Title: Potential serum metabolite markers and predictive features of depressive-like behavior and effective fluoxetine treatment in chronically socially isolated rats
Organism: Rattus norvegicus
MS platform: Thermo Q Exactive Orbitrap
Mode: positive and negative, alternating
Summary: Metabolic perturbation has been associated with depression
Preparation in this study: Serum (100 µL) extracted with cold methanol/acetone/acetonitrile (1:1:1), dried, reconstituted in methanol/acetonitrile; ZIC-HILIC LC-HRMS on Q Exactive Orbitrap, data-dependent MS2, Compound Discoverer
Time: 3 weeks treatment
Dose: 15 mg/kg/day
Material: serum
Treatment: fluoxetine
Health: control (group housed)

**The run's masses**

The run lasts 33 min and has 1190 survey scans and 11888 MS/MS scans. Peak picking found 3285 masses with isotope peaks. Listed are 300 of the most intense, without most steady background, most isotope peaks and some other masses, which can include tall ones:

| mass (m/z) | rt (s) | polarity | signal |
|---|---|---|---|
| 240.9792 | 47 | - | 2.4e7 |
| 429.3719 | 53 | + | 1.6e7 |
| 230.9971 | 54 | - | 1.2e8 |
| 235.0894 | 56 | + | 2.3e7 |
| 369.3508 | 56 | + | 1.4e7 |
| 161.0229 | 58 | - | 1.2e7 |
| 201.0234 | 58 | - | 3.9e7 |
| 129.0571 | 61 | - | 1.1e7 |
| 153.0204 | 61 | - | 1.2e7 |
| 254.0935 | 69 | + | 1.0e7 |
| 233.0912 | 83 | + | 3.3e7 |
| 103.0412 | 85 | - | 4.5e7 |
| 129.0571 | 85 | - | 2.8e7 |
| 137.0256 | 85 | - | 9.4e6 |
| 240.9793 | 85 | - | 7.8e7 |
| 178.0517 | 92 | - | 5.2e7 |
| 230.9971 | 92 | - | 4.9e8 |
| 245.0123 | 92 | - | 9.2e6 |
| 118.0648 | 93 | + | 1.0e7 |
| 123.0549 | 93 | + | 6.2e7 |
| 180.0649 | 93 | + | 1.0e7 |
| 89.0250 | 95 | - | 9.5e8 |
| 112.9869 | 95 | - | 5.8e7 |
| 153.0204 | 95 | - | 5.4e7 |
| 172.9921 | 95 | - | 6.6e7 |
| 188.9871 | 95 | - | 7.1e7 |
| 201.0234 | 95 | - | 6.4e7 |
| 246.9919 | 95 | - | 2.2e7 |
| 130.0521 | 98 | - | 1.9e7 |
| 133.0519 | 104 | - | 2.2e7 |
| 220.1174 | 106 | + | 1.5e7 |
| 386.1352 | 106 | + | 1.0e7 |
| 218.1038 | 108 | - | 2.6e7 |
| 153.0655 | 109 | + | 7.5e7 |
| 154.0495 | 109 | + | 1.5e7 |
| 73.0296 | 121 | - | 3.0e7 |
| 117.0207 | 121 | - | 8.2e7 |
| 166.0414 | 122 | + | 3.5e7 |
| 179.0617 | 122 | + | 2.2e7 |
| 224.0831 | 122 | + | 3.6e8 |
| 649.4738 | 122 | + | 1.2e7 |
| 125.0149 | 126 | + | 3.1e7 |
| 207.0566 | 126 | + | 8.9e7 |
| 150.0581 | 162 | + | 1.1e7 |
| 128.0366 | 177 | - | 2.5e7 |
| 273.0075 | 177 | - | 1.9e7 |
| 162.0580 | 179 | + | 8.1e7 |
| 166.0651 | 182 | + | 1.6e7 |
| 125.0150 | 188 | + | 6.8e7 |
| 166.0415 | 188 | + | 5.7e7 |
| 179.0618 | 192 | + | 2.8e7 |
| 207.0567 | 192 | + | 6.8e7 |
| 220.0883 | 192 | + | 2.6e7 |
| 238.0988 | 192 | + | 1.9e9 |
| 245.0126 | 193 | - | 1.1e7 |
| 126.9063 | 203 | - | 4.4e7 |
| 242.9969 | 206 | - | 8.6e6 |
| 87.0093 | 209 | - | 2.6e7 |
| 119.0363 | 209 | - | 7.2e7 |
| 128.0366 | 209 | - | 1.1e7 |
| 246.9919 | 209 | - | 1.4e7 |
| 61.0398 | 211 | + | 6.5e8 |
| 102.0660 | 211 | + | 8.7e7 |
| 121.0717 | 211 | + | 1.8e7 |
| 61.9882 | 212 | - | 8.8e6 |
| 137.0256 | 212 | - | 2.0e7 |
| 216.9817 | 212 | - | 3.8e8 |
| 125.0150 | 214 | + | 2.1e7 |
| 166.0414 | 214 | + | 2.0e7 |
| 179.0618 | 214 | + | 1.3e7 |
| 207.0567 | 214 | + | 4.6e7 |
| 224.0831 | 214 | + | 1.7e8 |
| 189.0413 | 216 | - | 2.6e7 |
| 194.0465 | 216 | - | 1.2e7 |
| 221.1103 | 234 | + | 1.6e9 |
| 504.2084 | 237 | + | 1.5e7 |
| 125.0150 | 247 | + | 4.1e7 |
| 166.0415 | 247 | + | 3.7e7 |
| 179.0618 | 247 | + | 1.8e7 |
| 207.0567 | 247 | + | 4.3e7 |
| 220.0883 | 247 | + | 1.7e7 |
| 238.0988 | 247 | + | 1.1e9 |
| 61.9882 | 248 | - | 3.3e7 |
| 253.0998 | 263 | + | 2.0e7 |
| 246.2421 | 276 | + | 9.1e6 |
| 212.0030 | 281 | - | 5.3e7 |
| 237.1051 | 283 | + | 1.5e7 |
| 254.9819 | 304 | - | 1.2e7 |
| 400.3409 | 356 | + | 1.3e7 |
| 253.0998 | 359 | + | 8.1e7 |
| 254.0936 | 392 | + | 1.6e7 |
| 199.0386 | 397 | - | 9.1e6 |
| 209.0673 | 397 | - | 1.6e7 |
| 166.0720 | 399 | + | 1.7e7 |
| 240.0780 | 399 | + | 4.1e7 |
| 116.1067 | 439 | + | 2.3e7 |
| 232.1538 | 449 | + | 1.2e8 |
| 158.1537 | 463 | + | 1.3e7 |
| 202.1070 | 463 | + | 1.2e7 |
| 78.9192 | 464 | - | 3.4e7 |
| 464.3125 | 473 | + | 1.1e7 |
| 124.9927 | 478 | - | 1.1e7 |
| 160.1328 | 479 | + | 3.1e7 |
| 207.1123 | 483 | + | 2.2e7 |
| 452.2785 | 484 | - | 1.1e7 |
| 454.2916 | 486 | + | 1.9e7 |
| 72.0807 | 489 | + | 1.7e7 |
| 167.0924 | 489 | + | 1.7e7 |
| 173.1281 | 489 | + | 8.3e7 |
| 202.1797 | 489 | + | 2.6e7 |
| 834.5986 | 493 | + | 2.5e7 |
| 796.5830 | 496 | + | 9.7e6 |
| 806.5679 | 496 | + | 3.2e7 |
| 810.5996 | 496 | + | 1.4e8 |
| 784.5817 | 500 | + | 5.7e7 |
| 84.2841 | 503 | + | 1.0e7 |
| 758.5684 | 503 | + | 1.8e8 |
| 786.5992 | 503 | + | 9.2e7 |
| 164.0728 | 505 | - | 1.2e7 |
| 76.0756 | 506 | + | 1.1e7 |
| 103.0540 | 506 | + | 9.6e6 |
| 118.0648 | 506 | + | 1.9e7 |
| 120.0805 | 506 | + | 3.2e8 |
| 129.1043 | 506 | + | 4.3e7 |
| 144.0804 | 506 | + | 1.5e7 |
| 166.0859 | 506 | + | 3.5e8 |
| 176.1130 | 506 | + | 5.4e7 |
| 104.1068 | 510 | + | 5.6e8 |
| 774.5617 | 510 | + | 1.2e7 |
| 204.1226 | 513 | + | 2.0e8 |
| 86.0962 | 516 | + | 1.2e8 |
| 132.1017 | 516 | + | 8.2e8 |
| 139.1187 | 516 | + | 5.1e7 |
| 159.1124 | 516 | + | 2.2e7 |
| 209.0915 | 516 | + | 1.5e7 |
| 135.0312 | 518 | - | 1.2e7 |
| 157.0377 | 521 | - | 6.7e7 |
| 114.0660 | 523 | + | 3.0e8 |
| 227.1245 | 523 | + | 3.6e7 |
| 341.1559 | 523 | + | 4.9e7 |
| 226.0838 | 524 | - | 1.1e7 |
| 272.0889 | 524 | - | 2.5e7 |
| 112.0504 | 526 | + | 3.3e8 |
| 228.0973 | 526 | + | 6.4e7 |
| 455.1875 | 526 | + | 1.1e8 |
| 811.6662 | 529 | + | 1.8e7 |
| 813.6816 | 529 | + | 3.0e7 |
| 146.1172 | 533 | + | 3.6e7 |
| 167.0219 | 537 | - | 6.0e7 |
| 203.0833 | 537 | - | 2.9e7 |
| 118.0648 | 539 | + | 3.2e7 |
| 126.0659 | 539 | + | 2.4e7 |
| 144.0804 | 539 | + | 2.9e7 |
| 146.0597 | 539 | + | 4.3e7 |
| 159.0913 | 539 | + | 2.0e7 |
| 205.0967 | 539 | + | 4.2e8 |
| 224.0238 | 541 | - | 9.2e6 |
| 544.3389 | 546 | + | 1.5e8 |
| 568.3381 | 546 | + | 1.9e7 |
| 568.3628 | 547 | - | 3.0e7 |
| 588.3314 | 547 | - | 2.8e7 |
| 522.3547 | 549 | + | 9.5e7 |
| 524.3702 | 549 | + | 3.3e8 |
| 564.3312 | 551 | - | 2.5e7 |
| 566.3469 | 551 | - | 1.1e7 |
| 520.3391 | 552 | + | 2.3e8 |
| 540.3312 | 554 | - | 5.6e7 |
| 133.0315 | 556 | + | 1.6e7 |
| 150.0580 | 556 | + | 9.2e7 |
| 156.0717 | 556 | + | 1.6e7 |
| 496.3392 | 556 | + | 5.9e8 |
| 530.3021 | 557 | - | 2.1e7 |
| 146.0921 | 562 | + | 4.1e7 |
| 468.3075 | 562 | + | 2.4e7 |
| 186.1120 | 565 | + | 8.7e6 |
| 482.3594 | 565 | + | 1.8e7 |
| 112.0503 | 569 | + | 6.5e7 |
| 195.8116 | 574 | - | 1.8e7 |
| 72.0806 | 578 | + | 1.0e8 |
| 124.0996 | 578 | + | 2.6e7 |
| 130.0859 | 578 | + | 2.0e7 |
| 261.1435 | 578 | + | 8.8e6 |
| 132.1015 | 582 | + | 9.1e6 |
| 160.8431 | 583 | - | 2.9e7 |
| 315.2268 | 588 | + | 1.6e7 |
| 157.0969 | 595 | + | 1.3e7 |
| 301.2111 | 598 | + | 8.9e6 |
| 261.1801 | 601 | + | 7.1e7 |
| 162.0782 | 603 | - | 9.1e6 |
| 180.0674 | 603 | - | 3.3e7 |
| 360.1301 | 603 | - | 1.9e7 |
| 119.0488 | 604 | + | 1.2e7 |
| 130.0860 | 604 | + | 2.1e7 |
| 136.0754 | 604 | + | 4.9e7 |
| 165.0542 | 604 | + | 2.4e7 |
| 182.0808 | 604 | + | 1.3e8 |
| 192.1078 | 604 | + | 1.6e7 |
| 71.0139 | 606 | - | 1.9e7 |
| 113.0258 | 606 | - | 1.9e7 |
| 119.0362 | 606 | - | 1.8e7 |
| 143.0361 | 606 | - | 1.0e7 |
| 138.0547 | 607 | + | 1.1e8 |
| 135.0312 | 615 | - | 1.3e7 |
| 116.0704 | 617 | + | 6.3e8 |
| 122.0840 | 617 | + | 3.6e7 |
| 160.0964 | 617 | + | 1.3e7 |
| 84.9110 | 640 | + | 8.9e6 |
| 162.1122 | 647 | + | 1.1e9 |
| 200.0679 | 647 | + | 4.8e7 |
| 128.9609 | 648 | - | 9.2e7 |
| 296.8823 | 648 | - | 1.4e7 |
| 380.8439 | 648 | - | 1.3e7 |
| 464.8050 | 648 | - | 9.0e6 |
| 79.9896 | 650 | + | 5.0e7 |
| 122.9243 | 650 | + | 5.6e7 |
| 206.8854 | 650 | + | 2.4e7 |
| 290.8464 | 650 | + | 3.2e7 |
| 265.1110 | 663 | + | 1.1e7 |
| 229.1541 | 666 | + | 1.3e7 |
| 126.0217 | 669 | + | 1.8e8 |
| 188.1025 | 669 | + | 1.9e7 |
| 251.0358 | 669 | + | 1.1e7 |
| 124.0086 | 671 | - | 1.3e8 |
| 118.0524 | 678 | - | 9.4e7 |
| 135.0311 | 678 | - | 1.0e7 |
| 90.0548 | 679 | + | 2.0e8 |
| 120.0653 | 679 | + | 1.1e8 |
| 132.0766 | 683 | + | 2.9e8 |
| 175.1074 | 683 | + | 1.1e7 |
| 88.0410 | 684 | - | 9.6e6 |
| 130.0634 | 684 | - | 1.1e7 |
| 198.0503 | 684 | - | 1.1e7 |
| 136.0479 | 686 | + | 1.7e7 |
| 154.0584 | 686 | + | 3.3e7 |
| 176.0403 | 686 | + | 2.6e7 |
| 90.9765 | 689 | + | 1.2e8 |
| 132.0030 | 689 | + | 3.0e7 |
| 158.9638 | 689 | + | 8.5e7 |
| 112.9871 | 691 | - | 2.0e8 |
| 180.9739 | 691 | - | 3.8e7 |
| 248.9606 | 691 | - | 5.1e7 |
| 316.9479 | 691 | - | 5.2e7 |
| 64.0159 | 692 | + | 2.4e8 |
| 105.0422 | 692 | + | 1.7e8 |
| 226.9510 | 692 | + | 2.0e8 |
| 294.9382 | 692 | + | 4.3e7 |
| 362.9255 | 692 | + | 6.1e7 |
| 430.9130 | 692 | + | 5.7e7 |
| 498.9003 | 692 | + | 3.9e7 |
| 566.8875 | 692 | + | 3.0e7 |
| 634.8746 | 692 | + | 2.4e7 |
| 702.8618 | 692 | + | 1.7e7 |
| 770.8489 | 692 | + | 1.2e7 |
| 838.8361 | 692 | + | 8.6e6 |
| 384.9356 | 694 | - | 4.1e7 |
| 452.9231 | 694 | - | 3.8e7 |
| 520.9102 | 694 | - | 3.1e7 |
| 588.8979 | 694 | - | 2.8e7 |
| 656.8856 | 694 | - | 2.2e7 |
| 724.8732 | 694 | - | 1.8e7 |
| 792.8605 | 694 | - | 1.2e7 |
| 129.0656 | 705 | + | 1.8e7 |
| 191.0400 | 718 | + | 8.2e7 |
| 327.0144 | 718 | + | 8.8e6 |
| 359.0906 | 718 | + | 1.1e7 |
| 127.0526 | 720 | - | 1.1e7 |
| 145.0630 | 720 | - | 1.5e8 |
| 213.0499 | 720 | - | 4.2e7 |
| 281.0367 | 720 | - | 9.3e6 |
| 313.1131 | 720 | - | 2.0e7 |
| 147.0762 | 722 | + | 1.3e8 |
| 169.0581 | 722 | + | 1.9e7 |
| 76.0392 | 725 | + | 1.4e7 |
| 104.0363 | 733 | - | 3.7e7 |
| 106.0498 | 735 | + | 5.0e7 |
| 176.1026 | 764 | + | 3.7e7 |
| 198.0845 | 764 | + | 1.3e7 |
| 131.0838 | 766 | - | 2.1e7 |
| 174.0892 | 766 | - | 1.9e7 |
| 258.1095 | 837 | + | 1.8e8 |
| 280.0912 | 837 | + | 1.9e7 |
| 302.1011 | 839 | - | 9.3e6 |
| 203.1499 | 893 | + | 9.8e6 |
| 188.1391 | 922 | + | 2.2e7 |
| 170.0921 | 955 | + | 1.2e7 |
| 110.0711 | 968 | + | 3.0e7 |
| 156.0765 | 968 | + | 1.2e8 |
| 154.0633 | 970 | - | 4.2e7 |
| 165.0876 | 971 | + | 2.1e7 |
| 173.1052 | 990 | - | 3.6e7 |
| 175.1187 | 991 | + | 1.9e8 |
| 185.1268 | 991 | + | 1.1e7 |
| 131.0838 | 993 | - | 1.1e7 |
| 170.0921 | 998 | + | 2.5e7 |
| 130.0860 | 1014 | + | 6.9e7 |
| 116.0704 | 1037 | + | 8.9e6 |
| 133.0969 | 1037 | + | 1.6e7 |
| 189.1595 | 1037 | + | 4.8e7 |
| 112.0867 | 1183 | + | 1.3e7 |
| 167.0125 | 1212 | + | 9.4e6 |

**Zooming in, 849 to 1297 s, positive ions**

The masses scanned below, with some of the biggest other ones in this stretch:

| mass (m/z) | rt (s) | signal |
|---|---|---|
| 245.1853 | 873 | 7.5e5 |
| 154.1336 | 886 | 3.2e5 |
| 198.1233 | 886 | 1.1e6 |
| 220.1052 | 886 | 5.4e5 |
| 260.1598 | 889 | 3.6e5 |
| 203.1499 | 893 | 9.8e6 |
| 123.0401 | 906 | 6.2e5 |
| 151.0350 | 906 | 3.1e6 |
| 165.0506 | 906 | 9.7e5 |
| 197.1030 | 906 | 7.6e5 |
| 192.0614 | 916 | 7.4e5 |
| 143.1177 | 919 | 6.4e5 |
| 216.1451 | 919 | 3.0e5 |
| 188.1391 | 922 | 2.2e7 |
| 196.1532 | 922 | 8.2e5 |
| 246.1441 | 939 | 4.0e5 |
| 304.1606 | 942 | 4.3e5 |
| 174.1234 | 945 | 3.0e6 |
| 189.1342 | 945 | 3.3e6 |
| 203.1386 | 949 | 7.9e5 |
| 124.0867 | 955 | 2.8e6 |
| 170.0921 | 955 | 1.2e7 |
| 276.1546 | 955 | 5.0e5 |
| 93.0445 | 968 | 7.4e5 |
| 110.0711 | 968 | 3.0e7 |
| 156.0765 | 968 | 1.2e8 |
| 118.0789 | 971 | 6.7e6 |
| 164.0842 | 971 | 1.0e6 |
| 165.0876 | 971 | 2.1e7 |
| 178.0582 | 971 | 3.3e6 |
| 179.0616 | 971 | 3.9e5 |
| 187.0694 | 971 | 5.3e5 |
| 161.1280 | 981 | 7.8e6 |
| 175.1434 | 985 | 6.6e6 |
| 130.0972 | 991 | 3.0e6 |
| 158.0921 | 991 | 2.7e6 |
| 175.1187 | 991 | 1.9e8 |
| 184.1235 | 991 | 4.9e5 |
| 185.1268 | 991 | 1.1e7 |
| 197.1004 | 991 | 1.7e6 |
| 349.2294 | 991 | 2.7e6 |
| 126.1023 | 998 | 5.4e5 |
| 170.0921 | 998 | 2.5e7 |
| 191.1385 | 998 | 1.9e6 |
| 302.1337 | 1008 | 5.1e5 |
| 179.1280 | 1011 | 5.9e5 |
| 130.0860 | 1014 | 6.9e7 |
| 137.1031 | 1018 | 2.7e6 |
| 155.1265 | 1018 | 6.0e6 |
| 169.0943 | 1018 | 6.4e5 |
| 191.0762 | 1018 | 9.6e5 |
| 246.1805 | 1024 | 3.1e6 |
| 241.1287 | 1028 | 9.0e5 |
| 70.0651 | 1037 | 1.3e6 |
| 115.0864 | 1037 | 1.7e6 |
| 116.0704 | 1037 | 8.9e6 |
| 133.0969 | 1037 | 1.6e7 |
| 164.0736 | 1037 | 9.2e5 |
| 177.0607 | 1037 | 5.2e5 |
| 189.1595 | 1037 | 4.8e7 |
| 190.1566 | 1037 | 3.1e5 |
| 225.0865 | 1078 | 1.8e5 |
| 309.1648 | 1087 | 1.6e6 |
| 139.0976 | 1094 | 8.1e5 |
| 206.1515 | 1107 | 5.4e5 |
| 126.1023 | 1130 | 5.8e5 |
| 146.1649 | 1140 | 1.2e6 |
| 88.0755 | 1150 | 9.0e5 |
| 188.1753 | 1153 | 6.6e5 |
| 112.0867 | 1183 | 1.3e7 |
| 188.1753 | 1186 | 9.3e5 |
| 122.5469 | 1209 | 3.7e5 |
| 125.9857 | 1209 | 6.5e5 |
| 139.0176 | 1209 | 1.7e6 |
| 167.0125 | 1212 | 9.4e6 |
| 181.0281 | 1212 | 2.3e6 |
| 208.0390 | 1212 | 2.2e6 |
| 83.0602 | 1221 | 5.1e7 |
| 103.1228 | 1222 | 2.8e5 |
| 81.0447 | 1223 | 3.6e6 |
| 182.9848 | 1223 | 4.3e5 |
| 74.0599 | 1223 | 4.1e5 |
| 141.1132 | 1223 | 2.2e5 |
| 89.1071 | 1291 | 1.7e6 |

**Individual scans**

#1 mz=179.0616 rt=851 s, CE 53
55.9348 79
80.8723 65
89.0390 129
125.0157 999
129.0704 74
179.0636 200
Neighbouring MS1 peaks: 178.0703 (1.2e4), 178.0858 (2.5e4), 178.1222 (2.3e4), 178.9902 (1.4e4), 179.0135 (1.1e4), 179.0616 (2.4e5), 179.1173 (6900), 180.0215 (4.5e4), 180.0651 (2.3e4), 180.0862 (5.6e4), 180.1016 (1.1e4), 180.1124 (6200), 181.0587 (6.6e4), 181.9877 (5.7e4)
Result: Best ion formula, uncertain: C11H12Cl+. (p = 0.69).
Chance of each structure for C11H13ClO [M+H-H2O]+: 1-(4-chlorophenyl)cyclopentan-1-ol, OC1(c2ccc(Cl)cc2)CCCC1 (0.13) | 1-(2-chlorophenyl)cyclopentan-1-ol, OC1(c2ccccc2Cl)CCCC1 (0.06) | something else (0.81)
Fragment ions: 89.0390 C7H5+ loss of C4H7Cl | 125.0157 C7H6Cl+ loss of C4H6 | 129.0704 C10H9+ loss of CH3Cl | 179.0636 precursor

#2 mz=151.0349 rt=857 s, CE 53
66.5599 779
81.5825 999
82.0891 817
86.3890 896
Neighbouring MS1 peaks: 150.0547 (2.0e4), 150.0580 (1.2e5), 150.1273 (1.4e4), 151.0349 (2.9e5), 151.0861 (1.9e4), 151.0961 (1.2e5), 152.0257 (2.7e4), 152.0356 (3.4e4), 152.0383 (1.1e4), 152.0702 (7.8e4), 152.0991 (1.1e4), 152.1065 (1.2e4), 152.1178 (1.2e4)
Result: Reads as magnesium adduct ion (MgC5H7N2O2+). A better scan would help confirm this. (p = 0.79)

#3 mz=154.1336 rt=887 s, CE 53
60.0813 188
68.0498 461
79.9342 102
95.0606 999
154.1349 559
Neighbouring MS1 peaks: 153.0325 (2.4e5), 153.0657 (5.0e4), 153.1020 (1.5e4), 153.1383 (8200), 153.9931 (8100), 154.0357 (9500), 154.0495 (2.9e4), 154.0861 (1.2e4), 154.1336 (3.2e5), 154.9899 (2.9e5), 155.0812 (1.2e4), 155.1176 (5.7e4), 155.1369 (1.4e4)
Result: Composition C8H16N3+; not identified further. May be an in-source fragment. (p = 1.00).
Fragment ions: 60.0813 C3H10N+ loss of C5H6N2 | 68.0498 C4H6N+ loss of C4H10N2 | 95.0606 C5H7N2+ loss of C3H9N | 154.1349 precursor

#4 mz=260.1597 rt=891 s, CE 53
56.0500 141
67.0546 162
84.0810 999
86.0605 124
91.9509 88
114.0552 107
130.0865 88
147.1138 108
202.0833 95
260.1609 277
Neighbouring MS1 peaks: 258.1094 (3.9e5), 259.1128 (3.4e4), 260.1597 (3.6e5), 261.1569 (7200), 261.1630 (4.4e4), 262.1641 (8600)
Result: Ion C11H22N3O4+, likely [M+H]+ of C11H21N3O4; structure open. (p = 0.94). Likely class: Carboxylic acids and derivatives.
Fragment ions: 56.0500 C3H6N+ | 67.0546 C5H7+ | 84.0810 C5H10N+ | 86.0605 C4H8NO+ | 114.0552 C5H8NO2+ | 130.0865 C6H12NO2+ | 147.1138 C6H15N2O2+ | 202.0833 C7H12N3O4+ loss of C4H10 | 260.1609 precursor

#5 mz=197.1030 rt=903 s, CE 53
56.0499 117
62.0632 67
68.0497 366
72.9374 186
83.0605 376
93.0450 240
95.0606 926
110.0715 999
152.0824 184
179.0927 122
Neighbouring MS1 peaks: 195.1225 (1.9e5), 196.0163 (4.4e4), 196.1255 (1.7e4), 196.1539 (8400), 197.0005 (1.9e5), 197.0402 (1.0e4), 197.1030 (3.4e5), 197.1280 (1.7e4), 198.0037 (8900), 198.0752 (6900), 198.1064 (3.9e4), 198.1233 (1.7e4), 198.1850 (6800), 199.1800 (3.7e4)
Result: Ion C8H13N4O2+, likely [M+H]+ of C8H12N4O2; structure open. (p = 0.90). Likely class: Carboxylic acids and derivatives.
Chance of each structure for C8H12N4O2 [M+H]+: 2-acetamido-3-(1H-imidazol-5-yl)propanamide, CC(=O)NC(Cc1cnc[nH]1)C(N)=O (0.43) | N-acetyl-2-amino-3-(1H-imidazol-5-yl)propanamide, CC(=O)NC(=O)C(N)Cc1cnc[nH]1 (0.32) | something else (0.25)
Fragment ions: 56.0499 C3H6N+ | 68.0497 C4H6N+ | 83.0605 C4H7N2+ | 93.0450 C5H5N2+ | 95.0606 C5H7N2+ | 110.0715 C5H8N3+ loss of C3H5NO2 | 152.0824 C7H10N3O+ loss of CH3NO | 179.0927 C8H11N4O+ loss of H2O

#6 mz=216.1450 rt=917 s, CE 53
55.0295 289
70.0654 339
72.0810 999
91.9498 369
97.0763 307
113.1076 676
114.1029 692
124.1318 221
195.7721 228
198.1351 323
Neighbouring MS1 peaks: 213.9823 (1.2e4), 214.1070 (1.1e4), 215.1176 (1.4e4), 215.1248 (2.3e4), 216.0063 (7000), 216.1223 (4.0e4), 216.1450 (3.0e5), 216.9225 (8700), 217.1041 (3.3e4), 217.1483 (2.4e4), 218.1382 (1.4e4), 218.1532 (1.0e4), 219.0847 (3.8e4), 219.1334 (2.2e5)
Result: Ion C8H18N5O2+, likely [M+H]+ of C8H17N5O2; structure open. (p = 0.86).
Fragment ions: 55.0295 C2H3N2+ | 70.0654 C4H8N+ | 72.0810 C4H10N+ | 97.0763 C5H9N2+ | 113.1076 C6H13N2+ | 114.1029 C5H12N3+ | 198.1351 C8H16N5O+ loss of H2O

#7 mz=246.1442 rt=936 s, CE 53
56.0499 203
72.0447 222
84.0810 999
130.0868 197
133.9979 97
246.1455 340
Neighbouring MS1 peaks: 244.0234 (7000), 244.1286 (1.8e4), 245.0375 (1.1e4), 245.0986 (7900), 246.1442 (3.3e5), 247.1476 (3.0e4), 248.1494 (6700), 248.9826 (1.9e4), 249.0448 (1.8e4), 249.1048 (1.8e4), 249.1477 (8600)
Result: Ion C10H20N3O4+, likely [M+H]+ of C10H19N3O4; structure open. (p = 0.97). Likely class: Carboxylic acids and derivatives.
Fragment ions: 56.0499 C3H6N+ | 72.0447 C3H6NO+ | 84.0810 C5H10N+ | 130.0868 C6H12NO2+ | 246.1455 precursor

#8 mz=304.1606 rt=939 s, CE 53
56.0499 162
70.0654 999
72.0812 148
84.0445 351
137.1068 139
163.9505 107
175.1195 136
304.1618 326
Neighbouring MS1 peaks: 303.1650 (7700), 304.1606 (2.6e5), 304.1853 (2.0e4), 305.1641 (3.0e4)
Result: Ion C11H22N5O5+, likely [M+H]+ of C11H21N5O5; structure open. (p = 0.92). Likely class: Carboxylic acids and derivatives.
Fragment ions: 56.0499 C3H6N+ | 70.0654 C4H8N+ | 72.0812 C4H10N+ | 84.0445 C4H6NO+ | 137.1068 C8H13N2+ | 175.1195 C6H15N4O2+ | 304.1618 precursor

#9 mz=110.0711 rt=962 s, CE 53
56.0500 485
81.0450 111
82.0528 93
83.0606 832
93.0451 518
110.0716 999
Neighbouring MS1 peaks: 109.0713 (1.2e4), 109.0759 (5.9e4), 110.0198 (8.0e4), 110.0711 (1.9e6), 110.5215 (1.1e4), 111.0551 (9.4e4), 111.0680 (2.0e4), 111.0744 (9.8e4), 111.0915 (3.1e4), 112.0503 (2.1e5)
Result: Composition C5H8N3+; not identified further. May be an in-source fragment. (p = 1.00).
Fragment ions: 56.0500 C3H6N+ loss of C2H2N2 | 81.0450 C4H5N2+ loss of CH3N | 83.0606 C4H7N2+ loss of HCN | 93.0451 C5H5N2+ loss of NH3 | 110.0716 precursor

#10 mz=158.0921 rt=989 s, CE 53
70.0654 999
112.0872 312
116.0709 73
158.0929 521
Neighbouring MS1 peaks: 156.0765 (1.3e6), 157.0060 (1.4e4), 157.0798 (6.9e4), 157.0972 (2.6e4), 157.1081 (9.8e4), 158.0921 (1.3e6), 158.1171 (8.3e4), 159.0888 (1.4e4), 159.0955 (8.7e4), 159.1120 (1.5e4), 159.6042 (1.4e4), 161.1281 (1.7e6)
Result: Ion C6H12N3O2+, likely [M+H]+ of C6H11N3O2; structure open. (p = 0.97). Likely class: Carboxylic acids and derivatives.
Chance of each structure for C6H11N3O2 [M+H]+: 2-amino-5-(cyanoamino)pentanoic acid, N#CNCCCC(N)C(=O)O (0.30) | NC1=NCCCC(C(=O)O)N1 (0.23) | 2-amino-2-(propyliminomethylimino)acetic acid, CCCN=CN=C(N)C(=O)O (0.04) | something else (0.43)
Fragment ions: 70.0654 C4H8N+ loss of C2H4N2O2 | 112.0872 C5H10N3+ loss of CH2O2 | 116.0709 C5H10NO2+ loss of CH2N2 | 158.0929 precursor

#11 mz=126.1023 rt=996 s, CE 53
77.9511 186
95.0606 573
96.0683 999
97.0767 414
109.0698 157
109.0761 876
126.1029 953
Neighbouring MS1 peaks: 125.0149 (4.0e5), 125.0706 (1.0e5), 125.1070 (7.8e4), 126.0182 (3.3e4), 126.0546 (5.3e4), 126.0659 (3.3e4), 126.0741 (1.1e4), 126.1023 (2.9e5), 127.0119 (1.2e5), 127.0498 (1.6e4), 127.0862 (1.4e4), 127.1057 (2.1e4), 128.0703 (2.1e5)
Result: Tentatively 3-methylhistamine, Cn1cncc1CCN (C6H11N3, [M+H]+). (p = 0.56). Likely class: Azoles.
Chance of each structure for C6H11N3 [M+H]+: 3-methylhistamine, Cn1cncc1CCN (0.56) | 1-Methylhistamine, Cn1cnc(CCN)c1 (0.05) | something else (0.39)
Fragment ions: 95.0606 C5H7N2+ loss of CH5N | 97.0767 C5H9N2+ loss of CH3N | 109.0761 C6H9N2+ loss of NH3 | 126.1029 precursor

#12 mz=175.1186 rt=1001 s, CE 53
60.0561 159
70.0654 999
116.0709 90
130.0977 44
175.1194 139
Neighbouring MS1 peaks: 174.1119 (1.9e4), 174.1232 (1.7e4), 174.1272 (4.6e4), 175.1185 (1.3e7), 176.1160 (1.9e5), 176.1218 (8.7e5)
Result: Neutral formula C6H14N4O2 ([M+H]+); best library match Arginine, SMILES N=C(N)NCCCC(N)C(=O)O. Isomers are not excluded. Class: Carboxylic acids and derivatives.
Fragment ions: 70.0654 C4H8N+ | 116.0709 C5H10NO2+ (*CCCC(N)C(=O)O) | 130.0977 C5H12N3O+ loss of CH3NO | 175.1194 precursor

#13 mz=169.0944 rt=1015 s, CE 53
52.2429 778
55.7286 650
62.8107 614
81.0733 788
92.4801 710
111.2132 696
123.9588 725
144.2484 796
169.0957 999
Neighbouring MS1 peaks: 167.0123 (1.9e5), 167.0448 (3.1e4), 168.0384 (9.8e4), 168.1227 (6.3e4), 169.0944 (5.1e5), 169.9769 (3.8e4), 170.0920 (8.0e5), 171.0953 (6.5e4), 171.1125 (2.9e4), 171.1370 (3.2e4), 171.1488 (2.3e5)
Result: Composition C6H14N2NaO2+; not identified further. Another ion of the same compound would help confirm this. Some main peaks are unassigned, so the spectrum may be mixed.

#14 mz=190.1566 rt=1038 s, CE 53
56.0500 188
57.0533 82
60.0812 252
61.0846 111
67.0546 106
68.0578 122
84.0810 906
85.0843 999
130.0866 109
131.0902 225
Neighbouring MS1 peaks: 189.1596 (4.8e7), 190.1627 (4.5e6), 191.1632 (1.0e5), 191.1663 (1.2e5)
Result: No annotation. The spectrum may be mixed.

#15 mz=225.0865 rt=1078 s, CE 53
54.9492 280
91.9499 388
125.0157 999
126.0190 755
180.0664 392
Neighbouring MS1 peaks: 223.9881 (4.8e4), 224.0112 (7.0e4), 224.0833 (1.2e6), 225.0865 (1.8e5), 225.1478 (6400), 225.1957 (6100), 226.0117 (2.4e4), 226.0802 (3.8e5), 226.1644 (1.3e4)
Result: Composition C12H15ClNO+; not identified further. The selected precursor is its M+1 isotope peak.

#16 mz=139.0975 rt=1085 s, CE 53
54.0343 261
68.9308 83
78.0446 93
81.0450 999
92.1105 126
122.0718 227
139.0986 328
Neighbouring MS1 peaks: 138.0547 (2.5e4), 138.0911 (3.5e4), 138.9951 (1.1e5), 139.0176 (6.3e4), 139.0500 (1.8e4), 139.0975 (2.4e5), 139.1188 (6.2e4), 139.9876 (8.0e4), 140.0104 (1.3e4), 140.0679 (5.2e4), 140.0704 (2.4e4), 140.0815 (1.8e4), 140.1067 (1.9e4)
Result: Composition C6H11N4+; not identified further. (p = 1.00). Likely class: Diazines.
Fragment ions: 54.0343 C3H4N+ loss of C3H7N3 | 81.0450 C4H5N2+ loss of C2H6N2 | 122.0718 C6H8N3+ loss of NH3 | 139.0986 precursor

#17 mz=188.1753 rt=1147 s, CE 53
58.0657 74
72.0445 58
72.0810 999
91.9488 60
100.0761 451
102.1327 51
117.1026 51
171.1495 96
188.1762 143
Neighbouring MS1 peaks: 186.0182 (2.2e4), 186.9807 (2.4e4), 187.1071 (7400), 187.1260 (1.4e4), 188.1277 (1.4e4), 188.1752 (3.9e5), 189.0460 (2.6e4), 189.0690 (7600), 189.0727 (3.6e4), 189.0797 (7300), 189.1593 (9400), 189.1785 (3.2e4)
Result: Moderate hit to N1-Acetylspermidine, C(CCNCCCCN)NC(C)=O; C9H21N3O as [M+H]+. The formula is firmer than the structure. Compound class: Organic acids and derivatives > Carboximidic acids and derivatives.
Fragment ions: 58.0657 C3H8N+ | 72.0445 C3H6NO+ | 72.0810 C4H10N+ | 100.0761 C5H10NO+ loss of C4H12N2 | 117.1026 C5H13N2O+ loss of C4H9N | 171.1495 C9H19N2O+ loss of NH3 | 188.1762 precursor

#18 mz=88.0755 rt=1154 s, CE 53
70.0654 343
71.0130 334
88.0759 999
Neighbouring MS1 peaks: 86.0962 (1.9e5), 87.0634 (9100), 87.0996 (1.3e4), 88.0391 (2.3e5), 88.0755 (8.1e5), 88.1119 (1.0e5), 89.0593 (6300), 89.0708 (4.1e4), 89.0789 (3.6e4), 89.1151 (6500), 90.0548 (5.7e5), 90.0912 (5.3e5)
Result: Ion C4H10NO+, likely [M+H]+ of C4H9NO; structure open. (p = 0.93).
Chance of each structure for C4H9NO [M+H]+: 2-(1-Aziridinyl)ethanol, OCCN1CC1 (0.17) | pyrrolidin-3-ol, OC1CCNC1 (0.06) | Morpholine, C1COCCN1 (0.06) | 3-aminobutan-2-one, CC(=O)C(C)N (0.04) | something else (0.67)
Fragment ions: 70.0654 C4H8N+ loss of H2O | 88.0759 precursor

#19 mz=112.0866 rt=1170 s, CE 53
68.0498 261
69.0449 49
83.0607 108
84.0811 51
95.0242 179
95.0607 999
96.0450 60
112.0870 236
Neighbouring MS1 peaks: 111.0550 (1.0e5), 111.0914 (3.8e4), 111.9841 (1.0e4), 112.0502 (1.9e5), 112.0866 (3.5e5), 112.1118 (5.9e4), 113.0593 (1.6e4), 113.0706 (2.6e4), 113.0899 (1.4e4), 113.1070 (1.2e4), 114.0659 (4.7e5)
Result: C5H9N3, seen as [M+H]+; assigned to Histamine, NCCc1c[nH]cn1. (p = 0.94). Likely class: Organonitrogen compounds.
Chance of each structure for C5H9N3 [M+H]+: Histamine, NCCc1c[nH]cn1 (0.94) | something else (0.06)
Fragment ions: 68.0498 C4H6N+ loss of CH4N2 | 69.0449 C3H5N2+ loss of C2H5N | 83.0607 C4H7N2+ loss of CH3N | 95.0607 C5H7N2+ loss of NH3 | 112.0870 precursor

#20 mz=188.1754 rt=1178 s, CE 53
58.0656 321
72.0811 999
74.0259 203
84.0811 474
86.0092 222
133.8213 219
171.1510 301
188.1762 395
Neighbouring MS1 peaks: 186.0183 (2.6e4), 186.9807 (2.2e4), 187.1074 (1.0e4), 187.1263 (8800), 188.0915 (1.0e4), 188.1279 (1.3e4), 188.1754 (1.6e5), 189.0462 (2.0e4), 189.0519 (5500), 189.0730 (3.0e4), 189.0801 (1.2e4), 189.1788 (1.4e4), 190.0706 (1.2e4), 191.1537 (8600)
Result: Ion C9H22N3O+, likely [M+H]+ of C9H21N3O; structure open. (p = 0.96).
Chance of each structure for C9H21N3O [M+H]+: N8-Acetylspermidine, CC(=O)NCCCCNCCCN (0.11) | N1-Acetylspermidine, CC(=O)NCCCNCCCCN (0.03) | something else (0.86)
Fragment ions: 58.0656 C3H8N+ | 72.0811 C4H10N+ | 84.0811 C5H10N+ | 188.1762 precursor

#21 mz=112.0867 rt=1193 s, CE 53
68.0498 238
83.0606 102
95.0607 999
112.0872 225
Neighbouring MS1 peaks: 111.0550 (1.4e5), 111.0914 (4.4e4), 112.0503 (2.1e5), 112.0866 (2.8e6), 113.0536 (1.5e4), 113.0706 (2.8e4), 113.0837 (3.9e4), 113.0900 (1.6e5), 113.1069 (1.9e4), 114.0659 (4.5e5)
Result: Histamine, C5H9N3, [M+H]+, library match (level 2). SMILES NCCc1c[nH]cn1. (Organic nitrogen compounds / Organonitrogen compounds).
Fragment ions: 68.0498 C4H6N+ loss of CH4N2 | 83.0606 C4H7N2+ loss of CH3N | 95.0607 C5H7N2+ loss of NH3 | 112.0872 precursor

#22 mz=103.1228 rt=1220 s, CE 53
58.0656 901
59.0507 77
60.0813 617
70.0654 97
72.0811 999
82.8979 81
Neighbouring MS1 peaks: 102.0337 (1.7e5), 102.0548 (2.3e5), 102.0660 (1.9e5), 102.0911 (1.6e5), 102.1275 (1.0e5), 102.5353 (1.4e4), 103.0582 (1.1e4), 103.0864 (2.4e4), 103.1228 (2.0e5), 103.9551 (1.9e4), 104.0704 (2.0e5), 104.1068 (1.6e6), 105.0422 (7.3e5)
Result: Ion C5H15N2+, likely [M+H]+ of C5H14N2; structure open. (p = 0.98). Likely class: Organonitrogen compounds.
Fragment ions: 58.0656 C3H8N+ loss of C2H7N | 60.0813 C3H10N+ loss of C2H5N | 72.0811 C4H10N+ loss of CH5N

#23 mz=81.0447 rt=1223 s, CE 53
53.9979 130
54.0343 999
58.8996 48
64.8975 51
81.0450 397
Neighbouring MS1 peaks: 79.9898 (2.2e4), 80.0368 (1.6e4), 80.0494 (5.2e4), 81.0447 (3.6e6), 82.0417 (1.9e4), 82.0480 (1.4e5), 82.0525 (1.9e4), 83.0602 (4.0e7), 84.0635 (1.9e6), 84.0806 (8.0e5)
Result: Ion C4H5N2+, likely [M+H]+ of C4H4N2; structure open. (p = 0.82).
Chance of each structure for C4H4N2 [M+H]+: Pyrimidine, c1cncnc1 (0.37) | Pyrazine, c1cnccn1 (0.18) | Pyridazine, c1ccnnc1 (0.05) | something else (0.40)
Fragment ions: 54.0343 C3H4N+ loss of HCN | 81.0450 precursor

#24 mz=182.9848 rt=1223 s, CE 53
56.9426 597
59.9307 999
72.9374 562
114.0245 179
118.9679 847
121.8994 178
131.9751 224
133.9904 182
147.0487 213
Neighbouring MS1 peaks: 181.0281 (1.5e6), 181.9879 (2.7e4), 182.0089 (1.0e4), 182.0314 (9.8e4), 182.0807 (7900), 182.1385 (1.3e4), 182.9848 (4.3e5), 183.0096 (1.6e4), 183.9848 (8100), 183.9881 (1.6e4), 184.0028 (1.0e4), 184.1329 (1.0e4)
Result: Reads as inorganic or metal-containing ion. (p = 0.80)

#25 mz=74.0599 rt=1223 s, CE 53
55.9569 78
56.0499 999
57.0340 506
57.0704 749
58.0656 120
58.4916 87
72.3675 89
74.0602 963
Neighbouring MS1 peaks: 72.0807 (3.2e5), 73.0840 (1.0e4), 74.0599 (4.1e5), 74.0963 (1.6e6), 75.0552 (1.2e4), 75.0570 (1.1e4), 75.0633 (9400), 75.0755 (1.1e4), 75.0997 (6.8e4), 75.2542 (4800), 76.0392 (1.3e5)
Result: Ion C3H8NO+, likely [M+H]+ of C3H7NO; structure open. (p = 0.89) The spectrum may be mixed.
Chance of each structure for C3H7NO [M+H]+: Aminoacetone, CC(=O)CN (0.51) | something else (0.49)
Fragment ions: 56.0499 C3H6N+ loss of H2O | 57.0340 C3H5O+ loss of NH3 | 74.0602 precursor

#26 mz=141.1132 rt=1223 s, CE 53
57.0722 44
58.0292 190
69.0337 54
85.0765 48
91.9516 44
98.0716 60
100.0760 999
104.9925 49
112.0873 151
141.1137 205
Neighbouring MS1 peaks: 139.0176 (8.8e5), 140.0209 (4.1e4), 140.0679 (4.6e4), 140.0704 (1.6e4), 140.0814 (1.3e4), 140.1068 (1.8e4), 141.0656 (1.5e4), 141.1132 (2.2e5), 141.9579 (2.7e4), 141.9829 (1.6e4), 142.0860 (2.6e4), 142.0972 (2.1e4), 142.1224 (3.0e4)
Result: Composition C6H13N4+; not identified further. Some main peaks are unassigned, so the spectrum may be mixed.

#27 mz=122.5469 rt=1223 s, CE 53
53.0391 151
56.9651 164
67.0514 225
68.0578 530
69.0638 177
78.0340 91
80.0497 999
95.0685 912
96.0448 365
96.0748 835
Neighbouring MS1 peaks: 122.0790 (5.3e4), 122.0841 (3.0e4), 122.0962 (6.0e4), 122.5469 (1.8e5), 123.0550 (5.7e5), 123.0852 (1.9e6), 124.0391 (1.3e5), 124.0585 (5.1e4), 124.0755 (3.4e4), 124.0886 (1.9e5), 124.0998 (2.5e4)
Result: No confident match or formula.

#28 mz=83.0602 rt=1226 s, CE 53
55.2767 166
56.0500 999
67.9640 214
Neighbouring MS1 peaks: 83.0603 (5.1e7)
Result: Ion C4H7N2+, likely [M+H]+ of C4H6N2; structure open. A better scan would help confirm this. (p = 0.71).
Chance of each structure for C4H6N2 [M+H]+: Fomepizole, Cc1cn[nH]c1 (0.37) | 1-Methylimidazole, Cn1ccnc1 (0.10) | 4-methylimidazole, Cc1cnc[nH]1 (0.07) | something else (0.46)
Fragment ions: 56.0500 C3H6N+ loss of HCN

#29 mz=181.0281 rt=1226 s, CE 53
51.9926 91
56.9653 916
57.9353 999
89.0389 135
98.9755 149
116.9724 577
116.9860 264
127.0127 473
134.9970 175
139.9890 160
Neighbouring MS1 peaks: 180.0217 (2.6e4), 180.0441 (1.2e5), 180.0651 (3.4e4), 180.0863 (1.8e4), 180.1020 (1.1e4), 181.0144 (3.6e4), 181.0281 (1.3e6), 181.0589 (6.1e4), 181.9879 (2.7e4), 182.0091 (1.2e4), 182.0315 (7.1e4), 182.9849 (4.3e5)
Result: Reads as inorganic or metal-containing ion. (p = 0.80)

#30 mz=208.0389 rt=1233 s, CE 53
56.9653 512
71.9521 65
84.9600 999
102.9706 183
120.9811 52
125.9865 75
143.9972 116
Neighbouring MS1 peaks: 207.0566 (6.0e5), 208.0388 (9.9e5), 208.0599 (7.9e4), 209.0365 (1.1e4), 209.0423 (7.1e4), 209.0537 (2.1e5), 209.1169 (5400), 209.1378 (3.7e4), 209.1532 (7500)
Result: Reads as inorganic or metal-containing ion. (p = 0.80)

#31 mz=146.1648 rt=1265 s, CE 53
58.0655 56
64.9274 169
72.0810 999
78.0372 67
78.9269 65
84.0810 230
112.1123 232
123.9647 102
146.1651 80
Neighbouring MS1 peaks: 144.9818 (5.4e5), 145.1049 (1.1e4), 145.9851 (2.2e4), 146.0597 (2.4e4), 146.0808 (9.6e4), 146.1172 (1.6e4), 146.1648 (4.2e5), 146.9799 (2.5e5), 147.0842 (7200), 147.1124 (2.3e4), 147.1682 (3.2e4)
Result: C7H19N3, seen as [M+H]+. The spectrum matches spermidine, NCCCCNCCCN (MSI level 2). Isomers are not excluded. Belongs to Organic nitrogen compounds / Organonitrogen compounds.
Fragment ions: 58.0655 C3H8N+ loss of C4H12N2 | 72.0810 C4H10N+ (*CCCCN) | 146.1651 precursor

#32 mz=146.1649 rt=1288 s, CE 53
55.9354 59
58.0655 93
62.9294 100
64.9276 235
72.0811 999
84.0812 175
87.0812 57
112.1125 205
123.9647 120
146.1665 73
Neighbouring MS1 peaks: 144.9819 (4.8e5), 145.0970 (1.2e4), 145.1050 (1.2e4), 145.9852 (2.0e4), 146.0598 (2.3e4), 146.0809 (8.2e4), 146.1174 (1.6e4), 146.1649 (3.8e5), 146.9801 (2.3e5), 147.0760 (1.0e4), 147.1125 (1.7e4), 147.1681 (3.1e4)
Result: Ion C7H20N3+, likely [M+H]+ of C7H19N3; structure open. (p = 0.81). Likely class: Organonitrogen compounds. A better scan would help confirm this.
Chance of each structure for C7H19N3 [M+H]+: spermidine, NCCCCNCCCN (0.43) | N'-(1-aminopropan-2-yl)butane-1,4-diamine, CC(CN)NCCCCN (0.03) | something else (0.54)
Fragment ions: 58.0655 C3H8N+ loss of C4H12N2 | 72.0811 C4H10N+ loss of C3H10N2 | 146.1665 precursor

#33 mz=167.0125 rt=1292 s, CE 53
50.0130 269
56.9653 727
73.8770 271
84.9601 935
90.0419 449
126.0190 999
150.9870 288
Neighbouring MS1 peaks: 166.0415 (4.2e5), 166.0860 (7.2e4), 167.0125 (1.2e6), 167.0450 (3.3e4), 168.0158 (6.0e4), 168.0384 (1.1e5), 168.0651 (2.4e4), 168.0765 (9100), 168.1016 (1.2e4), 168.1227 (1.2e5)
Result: Reads as inorganic or metal-containing ion. A better scan would help confirm this. (p = 0.78)

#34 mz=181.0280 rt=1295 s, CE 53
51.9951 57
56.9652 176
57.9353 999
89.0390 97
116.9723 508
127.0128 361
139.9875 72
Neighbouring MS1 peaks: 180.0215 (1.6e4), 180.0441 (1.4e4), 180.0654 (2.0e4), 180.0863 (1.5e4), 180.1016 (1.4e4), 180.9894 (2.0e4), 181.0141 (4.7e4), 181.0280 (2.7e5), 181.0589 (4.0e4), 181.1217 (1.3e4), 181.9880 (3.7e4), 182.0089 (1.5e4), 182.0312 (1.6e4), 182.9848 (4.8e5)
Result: Reads as inorganic or metal-containing ion. (p = 0.80)

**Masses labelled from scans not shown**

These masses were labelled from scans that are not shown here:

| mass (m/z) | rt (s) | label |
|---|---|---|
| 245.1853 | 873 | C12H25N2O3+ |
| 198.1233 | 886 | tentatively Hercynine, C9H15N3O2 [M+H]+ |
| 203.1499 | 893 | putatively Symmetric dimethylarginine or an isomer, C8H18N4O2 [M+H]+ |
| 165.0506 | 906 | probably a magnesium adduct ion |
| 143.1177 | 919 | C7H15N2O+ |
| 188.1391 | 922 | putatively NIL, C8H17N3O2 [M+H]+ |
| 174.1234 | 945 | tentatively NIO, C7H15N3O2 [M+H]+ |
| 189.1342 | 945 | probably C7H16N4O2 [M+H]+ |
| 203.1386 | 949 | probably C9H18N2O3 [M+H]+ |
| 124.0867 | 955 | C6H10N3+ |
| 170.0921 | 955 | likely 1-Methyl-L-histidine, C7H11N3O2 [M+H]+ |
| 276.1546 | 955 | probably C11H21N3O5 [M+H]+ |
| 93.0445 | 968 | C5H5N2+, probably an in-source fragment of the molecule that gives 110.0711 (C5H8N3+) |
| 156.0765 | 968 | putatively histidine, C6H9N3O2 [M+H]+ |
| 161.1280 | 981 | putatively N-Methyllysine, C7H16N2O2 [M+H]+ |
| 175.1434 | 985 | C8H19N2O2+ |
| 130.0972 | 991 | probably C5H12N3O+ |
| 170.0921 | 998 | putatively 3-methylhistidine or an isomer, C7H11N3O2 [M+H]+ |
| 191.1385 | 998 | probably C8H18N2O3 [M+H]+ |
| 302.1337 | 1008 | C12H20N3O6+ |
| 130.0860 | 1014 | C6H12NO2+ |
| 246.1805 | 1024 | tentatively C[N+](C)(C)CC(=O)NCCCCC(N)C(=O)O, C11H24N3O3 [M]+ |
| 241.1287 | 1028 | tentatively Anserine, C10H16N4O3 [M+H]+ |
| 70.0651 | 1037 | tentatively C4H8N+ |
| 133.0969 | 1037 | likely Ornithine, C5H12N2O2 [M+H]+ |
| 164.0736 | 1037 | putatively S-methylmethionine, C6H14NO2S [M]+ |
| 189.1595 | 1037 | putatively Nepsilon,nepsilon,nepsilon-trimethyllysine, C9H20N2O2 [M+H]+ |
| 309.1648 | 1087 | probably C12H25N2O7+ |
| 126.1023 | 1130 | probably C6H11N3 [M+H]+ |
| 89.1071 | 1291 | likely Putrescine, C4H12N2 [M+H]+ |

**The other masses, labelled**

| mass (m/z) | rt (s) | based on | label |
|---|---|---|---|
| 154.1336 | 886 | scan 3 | C8H16N3+ |
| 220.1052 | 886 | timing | probably [M+Na]+ of the molecule that gives 198.1233 (tentatively Hercynine) |
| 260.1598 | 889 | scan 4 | probably C11H21N3O4 [M+H]+ |
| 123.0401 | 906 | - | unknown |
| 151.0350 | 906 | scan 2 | probably a magnesium adduct ion |
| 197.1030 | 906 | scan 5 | probably C8H12N4O2 [M+H]+ |
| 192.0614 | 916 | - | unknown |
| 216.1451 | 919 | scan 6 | probably C8H17N5O2 [M+H]+ |
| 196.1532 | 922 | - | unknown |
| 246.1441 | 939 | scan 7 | probably C10H19N3O4 [M+H]+ |
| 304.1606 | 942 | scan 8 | probably C11H21N5O5 [M+H]+ |
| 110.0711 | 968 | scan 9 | C5H8N3+ |
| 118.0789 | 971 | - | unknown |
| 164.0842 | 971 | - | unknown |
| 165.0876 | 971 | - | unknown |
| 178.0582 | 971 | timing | probably [M+Na]+ of the molecule that gives 156.0765 (putatively histidine) |
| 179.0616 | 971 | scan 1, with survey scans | probably an isotope peak of 178.0582, and not the ion that its scan alone suggests |
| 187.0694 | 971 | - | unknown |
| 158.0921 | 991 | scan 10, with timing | probably [M+H-NH3]+ of the molecule that gives 175.1187 (putatively Arginine) |
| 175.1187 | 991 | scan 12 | putatively Arginine, C6H14N4O2 [M+H]+ |
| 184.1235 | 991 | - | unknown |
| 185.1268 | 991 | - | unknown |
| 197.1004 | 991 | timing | probably [M+Na]+ of the molecule that gives 175.1187 (putatively Arginine) |
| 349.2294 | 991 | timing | probably [2M+H]+ of the molecule that gives 175.1187 (putatively Arginine) |
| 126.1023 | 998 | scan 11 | tentatively 3-methylhistamine, C6H11N3 [M+H]+ |
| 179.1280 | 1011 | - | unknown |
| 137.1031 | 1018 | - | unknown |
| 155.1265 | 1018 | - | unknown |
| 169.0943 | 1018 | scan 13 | probably C6H14N2NaO2+ (the spectrum may be mixed) |
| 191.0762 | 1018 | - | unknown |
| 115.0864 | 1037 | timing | probably [M+H-H2O]+ of the molecule that gives 133.0969 (likely Ornithine) |
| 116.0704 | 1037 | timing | probably [M+H-NH3]+ of the molecule that gives 133.0969 (likely Ornithine) |
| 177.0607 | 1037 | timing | probably [M+2Na-H]+ of the molecule that gives 133.0969 (likely Ornithine) |
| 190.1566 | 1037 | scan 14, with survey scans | probably an isotope peak of 189.1595 |
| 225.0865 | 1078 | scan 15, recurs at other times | perhaps an isotope peak of C12H15ClNO+ (perhaps background, or a peak's tail) |
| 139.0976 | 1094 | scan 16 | C6H11N4+ |
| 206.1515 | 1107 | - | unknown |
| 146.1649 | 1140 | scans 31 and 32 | putatively spermidine, C7H19N3 [M+H]+ |
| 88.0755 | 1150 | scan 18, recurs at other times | probably C4H9NO [M+H]+ (perhaps background, or a peak's tail) |
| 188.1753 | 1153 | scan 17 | tentatively N1-Acetylspermidine or an isomer, C9H21N3O [M+H]+ |
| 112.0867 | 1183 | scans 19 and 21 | Histamine, C5H9N3 [M+H]+ |
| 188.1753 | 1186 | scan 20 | probably C9H21N3O [M+H]+ |
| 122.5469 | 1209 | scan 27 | unknown |
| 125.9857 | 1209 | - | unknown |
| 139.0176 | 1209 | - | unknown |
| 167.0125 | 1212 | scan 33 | probably an inorganic or metal-containing ion |
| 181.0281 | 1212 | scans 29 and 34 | probably an inorganic or metal-containing ion |
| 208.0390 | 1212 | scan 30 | probably an inorganic or metal-containing ion |
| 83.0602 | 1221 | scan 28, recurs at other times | probably C4H6N2 [M+H]+ (perhaps background, or a peak's tail) |
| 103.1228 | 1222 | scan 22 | probably C5H14N2 [M+H]+ |
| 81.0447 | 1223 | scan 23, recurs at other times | probably C4H4N2 [M+H]+ (perhaps background, or a peak's tail) |
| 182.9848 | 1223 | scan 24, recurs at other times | probably an inorganic or metal-containing ion (perhaps background, or a peak's tail) |
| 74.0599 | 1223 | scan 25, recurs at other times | probably C3H7NO [M+H]+ (the spectrum may be mixed) (perhaps background, or a peak's tail) |
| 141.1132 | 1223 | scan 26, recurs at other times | probably C6H13N4+ (the spectrum may be mixed) (perhaps background, or a peak's tail) |

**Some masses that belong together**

- At 886 s, 2 masses probably come from one molecule, tentatively Hercynine (C9H15N3O2): 198.1233 [M+H]+ and 220.1052 [M+Na]+.
- At 968 s, 2 masses probably come from one molecule, putatively histidine (C6H9N3O2): 156.0765 [M+H]+ and 178.0582 [M+Na]+.
- At 991 s, 4 masses probably come from one molecule, putatively Arginine (C6H14N4O2): 175.1187 [M+H]+, 197.1004 [M+Na]+, 349.2294 [2M+H]+ and 158.0921 [M+H-NH3]+.
- At 1037 s, 4 masses probably come from one molecule, likely Ornithine (C5H12N2O2): 133.0969 [M+H]+, 115.0864 [M+H-H2O]+, 177.0607 [M+2Na-H]+ and 116.0704 [M+H-NH3]+.